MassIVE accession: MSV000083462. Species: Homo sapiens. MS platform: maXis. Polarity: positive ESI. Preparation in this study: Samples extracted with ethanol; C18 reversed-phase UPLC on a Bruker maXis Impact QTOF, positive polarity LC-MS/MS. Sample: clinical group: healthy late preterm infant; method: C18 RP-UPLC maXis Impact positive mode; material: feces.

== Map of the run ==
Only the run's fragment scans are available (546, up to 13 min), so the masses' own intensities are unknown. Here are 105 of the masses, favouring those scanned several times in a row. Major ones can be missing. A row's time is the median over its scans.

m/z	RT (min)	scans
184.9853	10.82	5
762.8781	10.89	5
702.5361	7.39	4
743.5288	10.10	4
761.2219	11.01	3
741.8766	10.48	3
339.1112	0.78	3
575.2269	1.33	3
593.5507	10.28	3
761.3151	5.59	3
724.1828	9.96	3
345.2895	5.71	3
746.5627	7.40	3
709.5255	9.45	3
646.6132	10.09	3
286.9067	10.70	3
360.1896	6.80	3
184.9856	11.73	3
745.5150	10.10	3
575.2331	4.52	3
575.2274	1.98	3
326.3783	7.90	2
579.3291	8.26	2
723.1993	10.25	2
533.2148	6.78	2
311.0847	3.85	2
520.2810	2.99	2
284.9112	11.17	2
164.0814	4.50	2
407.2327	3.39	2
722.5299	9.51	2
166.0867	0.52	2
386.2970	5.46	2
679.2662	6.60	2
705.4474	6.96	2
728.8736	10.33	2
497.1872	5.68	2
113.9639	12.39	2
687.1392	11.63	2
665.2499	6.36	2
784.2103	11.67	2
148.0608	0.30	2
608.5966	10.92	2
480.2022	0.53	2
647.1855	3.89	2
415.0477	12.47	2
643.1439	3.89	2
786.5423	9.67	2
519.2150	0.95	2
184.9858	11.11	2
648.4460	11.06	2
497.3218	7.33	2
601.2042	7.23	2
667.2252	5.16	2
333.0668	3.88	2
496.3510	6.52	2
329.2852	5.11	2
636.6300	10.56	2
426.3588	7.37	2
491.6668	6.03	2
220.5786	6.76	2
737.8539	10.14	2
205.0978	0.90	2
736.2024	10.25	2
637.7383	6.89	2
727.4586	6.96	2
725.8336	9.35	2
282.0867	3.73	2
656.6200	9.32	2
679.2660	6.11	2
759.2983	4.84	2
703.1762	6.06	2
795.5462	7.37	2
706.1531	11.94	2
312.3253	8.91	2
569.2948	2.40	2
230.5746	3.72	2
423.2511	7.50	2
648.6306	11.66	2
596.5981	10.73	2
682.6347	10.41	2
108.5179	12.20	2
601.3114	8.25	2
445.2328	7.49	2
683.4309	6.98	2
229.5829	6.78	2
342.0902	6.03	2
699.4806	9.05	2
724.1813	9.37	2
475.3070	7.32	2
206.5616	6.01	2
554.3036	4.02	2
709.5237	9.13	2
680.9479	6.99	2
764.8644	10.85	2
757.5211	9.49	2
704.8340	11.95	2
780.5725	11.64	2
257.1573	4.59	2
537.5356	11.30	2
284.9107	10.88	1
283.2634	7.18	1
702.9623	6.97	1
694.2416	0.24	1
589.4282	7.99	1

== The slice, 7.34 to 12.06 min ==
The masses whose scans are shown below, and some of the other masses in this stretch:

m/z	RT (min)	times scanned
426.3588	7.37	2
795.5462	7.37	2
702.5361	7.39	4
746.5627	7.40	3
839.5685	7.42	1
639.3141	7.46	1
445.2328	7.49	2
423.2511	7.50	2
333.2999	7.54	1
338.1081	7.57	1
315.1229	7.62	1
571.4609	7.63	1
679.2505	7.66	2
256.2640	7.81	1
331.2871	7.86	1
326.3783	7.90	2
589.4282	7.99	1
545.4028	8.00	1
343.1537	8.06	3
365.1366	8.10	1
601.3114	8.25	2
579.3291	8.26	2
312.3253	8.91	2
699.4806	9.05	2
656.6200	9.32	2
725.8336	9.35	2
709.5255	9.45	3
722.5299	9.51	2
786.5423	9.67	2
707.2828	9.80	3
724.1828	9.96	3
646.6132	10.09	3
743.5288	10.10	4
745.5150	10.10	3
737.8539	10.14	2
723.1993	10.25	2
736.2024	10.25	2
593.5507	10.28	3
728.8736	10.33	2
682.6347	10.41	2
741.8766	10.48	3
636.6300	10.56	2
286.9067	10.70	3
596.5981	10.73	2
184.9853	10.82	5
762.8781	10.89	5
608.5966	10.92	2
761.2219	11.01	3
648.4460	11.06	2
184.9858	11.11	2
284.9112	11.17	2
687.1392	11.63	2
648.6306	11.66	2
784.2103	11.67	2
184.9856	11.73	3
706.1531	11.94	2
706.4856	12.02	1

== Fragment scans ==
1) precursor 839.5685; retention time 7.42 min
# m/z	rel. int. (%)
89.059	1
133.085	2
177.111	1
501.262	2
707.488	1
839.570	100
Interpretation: Tentative composition C41H84NaO15+. This scan alone may not settle the call.
Structure candidates for C41H84O15 [M+Na]+, most likely first:
- CCCCCCCCCCCCCOCCOCCOCCOCCOCCOCCOCCOCCOCCOCCOCCOCCOCCOCCO (0.29)
- CC(C)CCCCCCCCCCOCCOCCOCCOCCOCCOCCOCCOCCOCCOCCOCCOCCOCCOCCO (0.03)
- none of these (0.68)

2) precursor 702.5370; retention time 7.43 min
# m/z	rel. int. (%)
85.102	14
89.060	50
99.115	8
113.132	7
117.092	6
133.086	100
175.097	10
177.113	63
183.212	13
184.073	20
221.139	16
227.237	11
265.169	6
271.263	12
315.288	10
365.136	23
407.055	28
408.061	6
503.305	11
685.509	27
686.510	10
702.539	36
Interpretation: Losses from the precursor: NH3 to 685.509. Fragment formulas: 177.113 C8H17O4+, 133.086 C6H13O3+. Tentative composition C35H76NO12+.
Structure candidates for C35H72O12 [M+NH4]+, most likely first:
- CCCCCCCCCCCCCOCCOCCOCCOCCOCCOCCOCCOCCOCCOCCOCCO (0.34)
- CC(C)CCCCCCCCCCOCCOCCOCCOCCOCCOCCOCCOCCOCCOCCOCCO (0.04)
- none of these (0.62)

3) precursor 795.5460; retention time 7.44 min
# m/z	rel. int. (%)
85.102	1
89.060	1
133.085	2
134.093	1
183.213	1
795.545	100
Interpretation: Ion C39H80NaO14+, likely [M+Na]+ of C39H80O14; structure open. Class: Organooxygen compounds. This ion alone may not settle the call.

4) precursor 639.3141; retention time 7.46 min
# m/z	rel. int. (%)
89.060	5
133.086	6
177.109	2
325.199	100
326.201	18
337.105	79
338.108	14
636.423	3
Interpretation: Tentative formulas, best first: C36H47O10+ 0.12. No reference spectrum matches.

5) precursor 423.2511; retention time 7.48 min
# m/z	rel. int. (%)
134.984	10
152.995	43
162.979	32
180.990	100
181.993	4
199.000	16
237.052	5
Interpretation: [M+H]+ of C20H39O7P; best candidate, uncertain: dibutyl 2-dibutoxyphosphorylbutanedioate, CCCCOC(=O)CC(C(=O)OCCCC)P(=O)(OCCCC)OCCCC. This scan alone may not settle the call.
Structure candidates for C20H39O7P [M+H]+, most likely first:
- dibutyl 2-dibutoxyphosphorylbutanedioate, CCCCOC(=O)CC(C(=O)OCCCC)P(=O)(OCCCC)OCCCC (0.58)
- none of these (0.42)

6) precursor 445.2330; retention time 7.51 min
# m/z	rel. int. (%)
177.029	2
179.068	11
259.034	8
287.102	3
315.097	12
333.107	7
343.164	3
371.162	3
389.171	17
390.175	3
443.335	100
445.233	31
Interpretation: Comes out with scan 5, and together they fit one molecule, C20H39O7P, as [M+H]+ there and [M+Na]+ here. That would make the ion C20H39NaO7P+.

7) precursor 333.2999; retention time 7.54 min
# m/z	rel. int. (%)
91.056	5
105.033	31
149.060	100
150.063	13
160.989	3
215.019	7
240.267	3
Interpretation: Tentative composition C19H41O4+. This scan alone may not settle the call.

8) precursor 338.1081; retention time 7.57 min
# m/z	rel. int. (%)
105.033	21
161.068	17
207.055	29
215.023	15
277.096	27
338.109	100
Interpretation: Tentative composition C18H18NaO5+. What was isolated is the M+1 isotope of that ion.

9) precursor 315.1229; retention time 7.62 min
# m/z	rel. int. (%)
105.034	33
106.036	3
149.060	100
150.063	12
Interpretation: [M+H]+ of C18H18O5; probably Diethylene glycol dibenzoate, O=C(OCCOCCOC(=O)c1ccccc1)c1ccccc1 or a near isomer.
Structure candidates for C18H18O5 [M+H]+, most likely first:
- Diethylene glycol dibenzoate, O=C(OCCOCCOC(=O)c1ccccc1)c1ccccc1 (0.42)
- none of these (0.58)

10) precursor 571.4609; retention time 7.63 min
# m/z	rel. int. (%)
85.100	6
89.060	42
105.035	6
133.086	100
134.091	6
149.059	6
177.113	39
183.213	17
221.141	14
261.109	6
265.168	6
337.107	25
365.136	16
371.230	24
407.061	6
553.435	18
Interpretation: By mass alone: 89.060 C4H9O2+, 85.100 C6H13+. Often a marker: 89.060 (polyethylene glycol unit); isomers are possible. No formula scored well. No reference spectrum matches.

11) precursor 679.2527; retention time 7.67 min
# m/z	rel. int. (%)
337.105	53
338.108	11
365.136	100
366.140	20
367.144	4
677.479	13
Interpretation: Tentative formulas, best first: C40H39O10+ 0.12. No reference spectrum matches.

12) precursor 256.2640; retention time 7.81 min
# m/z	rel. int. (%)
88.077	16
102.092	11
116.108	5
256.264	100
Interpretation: Assigned product ions: 116.108 C6H14NO+, 102.092 C5H12NO+, 88.077 C4H10NO+. [M+H]+ of C16H33NO; probably Palmitamide, CCCCCCCCCCCCCCCC(N)=O or a near isomer. Class: Fatty Acyls.

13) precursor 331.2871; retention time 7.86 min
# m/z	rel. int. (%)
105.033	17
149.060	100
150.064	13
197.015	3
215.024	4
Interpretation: The ion is C19H39O4+. This scan alone may not settle the call.

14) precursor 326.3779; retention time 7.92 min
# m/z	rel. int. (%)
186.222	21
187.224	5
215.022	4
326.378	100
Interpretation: [M]+ of C22H48N; probably Didecyl-dimethylammonium, CCCCCCCCCC[N+](C)(C)CCCCCCCCCC or a near isomer. Class: Organonitrogen compounds.

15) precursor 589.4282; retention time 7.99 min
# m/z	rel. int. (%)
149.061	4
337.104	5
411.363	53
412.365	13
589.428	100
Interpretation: Tentative composition C30H62NaO9+. This ion alone may not settle the call.

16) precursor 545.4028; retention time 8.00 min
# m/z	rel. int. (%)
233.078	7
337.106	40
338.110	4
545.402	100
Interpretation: Tentative composition C28H58NaO8+. This ion alone may not settle the call.

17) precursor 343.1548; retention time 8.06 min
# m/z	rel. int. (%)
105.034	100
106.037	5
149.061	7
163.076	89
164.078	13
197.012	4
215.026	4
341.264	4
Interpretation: [M+H]+ of C20H22O5; best candidate, uncertain: Di(propylene glycol) dibenzoate, CC(COCC(C)OC(=O)c1ccccc1)OC(=O)c1ccccc1. Class: Benzene and substituted derivatives.
Structure candidates for C20H22O5 [M+H]+, most likely first:
- Di(propylene glycol) dibenzoate, CC(COCC(C)OC(=O)c1ccccc1)OC(=O)c1ccccc1 (0.60)
- 2-(2-benzoyloxypropoxy)propyl benzoate, CC(COC(=O)c1ccccc1)OCC(C)OC(=O)c1ccccc1 (0.11)
- 3-(3-benzoyloxypropoxy)propyl benzoate, O=C(OCCCOCCCOC(=O)c1ccccc1)c1ccccc1 (0.10)
- 2-(1-benzoyloxypropan-2-yloxy)propyl benzoate, CC(COC(=O)c1ccccc1)OC(C)COC(=O)c1ccccc1 (0.09)
- none of these (0.10)

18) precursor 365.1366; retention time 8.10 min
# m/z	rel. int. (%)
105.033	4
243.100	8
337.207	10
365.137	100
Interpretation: Ion C20H22NaO5+, likely [M+Na]+ of C20H22O5; structure open. Class: Benzene and substituted derivatives. This scan alone may not settle the call.
Structure candidates for C20H22O5 [M+Na]+, most likely first:
- Di(propylene glycol) dibenzoate, CC(COCC(C)OC(=O)c1ccccc1)OC(=O)c1ccccc1 (0.18)
- 2-(2-benzoyloxypropoxy)propyl benzoate, CC(COC(=O)c1ccccc1)OCC(C)OC(=O)c1ccccc1 (0.14)
- 1-(1-benzoyloxypropoxy)propyl benzoate, CCC(OC(=O)c1ccccc1)OC(CC)OC(=O)c1ccccc1 (0.06)
- 3-(3-benzoyloxypropoxy)propyl benzoate, O=C(OCCCOCCCOC(=O)c1ccccc1)c1ccccc1 (0.03)
- none of these (0.59)

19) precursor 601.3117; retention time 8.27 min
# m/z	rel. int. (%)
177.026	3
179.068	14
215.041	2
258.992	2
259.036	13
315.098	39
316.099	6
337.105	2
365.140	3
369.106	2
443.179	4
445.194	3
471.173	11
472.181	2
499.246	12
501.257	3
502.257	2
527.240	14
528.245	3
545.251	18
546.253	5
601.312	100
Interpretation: Losses from the precursor: C4H8 to 545.251. Peaks explained: 545.251 C24H43NaO10P+, 527.240 C24H41NaO9P+, 179.068 C8H12NaO3+. Ion C28H51NaO10P+, likely [M+Na]+ of C28H51O10P; structure open.

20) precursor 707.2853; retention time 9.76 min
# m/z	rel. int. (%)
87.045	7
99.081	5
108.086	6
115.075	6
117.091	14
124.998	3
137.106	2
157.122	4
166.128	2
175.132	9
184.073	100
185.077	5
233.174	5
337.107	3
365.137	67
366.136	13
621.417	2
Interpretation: By mass alone: 87.045 C4H7O2+. No formula scored well. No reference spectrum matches.

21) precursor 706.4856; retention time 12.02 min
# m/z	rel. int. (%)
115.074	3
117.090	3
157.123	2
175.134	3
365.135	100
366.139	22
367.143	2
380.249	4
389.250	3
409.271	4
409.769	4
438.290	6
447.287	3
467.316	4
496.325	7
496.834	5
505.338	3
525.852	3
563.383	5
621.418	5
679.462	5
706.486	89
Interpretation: Tentative formulas, best first: C47H64NO4+ 0.09. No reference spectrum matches.

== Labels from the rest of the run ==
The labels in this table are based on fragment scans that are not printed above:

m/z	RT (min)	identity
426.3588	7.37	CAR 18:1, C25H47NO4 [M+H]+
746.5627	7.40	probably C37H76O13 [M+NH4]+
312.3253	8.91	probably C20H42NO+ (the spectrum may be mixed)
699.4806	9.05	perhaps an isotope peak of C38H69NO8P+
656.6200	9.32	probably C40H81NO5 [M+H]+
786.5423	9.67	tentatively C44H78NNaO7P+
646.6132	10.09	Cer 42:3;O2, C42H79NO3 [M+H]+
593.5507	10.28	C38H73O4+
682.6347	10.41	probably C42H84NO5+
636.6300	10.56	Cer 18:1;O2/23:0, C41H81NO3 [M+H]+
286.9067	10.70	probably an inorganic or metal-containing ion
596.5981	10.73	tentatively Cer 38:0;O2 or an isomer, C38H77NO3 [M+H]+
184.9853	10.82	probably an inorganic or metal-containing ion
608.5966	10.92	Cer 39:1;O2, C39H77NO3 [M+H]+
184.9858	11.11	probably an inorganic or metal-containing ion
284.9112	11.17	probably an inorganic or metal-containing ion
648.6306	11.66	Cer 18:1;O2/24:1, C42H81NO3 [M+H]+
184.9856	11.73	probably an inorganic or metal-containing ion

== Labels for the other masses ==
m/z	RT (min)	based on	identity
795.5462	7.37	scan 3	probably C39H80O14 [M+Na]+
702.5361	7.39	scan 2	tentatively C35H76NO12+
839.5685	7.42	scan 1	tentatively C41H84NaO15+
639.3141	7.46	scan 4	unknown
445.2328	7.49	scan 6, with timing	probably [M+Na]+ of the molecule that gives 423.2511 (tentatively dibutyl 2-dibutoxyphosphorylbutanedioate), usually a lab contaminant
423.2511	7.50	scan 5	tentatively dibutyl 2-dibutoxyphosphorylbutanedioate, C20H39O7P [M+H]+, usually a lab contaminant
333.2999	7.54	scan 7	tentatively C19H41O4+
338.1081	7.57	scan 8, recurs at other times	perhaps an isotope peak of C18H18NaO5+ (perhaps background, or a peak's tail)
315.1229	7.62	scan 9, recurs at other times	likely Diethylene glycol dibenzoate or an isomer, C18H18O5 [M+H]+, usually a lab contaminant (perhaps background, or a peak's tail)
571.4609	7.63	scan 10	unknown
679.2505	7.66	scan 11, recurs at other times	unknown (perhaps background, or a peak's tail)
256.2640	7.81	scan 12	likely Palmitamide or an isomer, C16H33NO [M+H]+, usually a lab contaminant
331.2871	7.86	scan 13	probably C19H39O4+
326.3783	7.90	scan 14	likely Didecyl-dimethylammonium or an isomer, C22H48N [M]+, usually a lab contaminant
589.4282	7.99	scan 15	tentatively C30H62NaO9+
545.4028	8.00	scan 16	tentatively C28H58NaO8+
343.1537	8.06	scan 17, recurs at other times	tentatively Di(propylene glycol) dibenzoate, C20H22O5 [M+H]+, usually a lab contaminant (perhaps background, or a peak's tail)
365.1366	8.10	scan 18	probably C20H22O5 [M+Na]+
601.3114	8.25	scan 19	probably C28H51O10P [M+Na]+
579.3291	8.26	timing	probably [M+H]+ of the molecule that gives 601.3114 (C28H51O10P)
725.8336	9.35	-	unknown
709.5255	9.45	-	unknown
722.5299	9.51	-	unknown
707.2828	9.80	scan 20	unknown
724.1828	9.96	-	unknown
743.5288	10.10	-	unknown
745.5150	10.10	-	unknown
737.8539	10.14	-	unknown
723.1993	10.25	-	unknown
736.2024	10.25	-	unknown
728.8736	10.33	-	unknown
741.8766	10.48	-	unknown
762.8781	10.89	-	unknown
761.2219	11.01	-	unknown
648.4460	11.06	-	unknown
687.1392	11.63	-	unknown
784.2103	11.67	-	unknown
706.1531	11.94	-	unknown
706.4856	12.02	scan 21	unknown

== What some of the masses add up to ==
- At 7.50 min, 2 masses probably come from one molecule, tentatively dibutyl 2-dibutoxyphosphorylbutanedioate (C20H39O7P), usually a lab contaminant: 423.2511 [M+H]+ and 445.2328 [M+Na]+.
- At 8.25 min, 2 masses probably come from one molecule, C28H51O10P: 601.3114 [M+Na]+ and 579.3291 [M+H]+.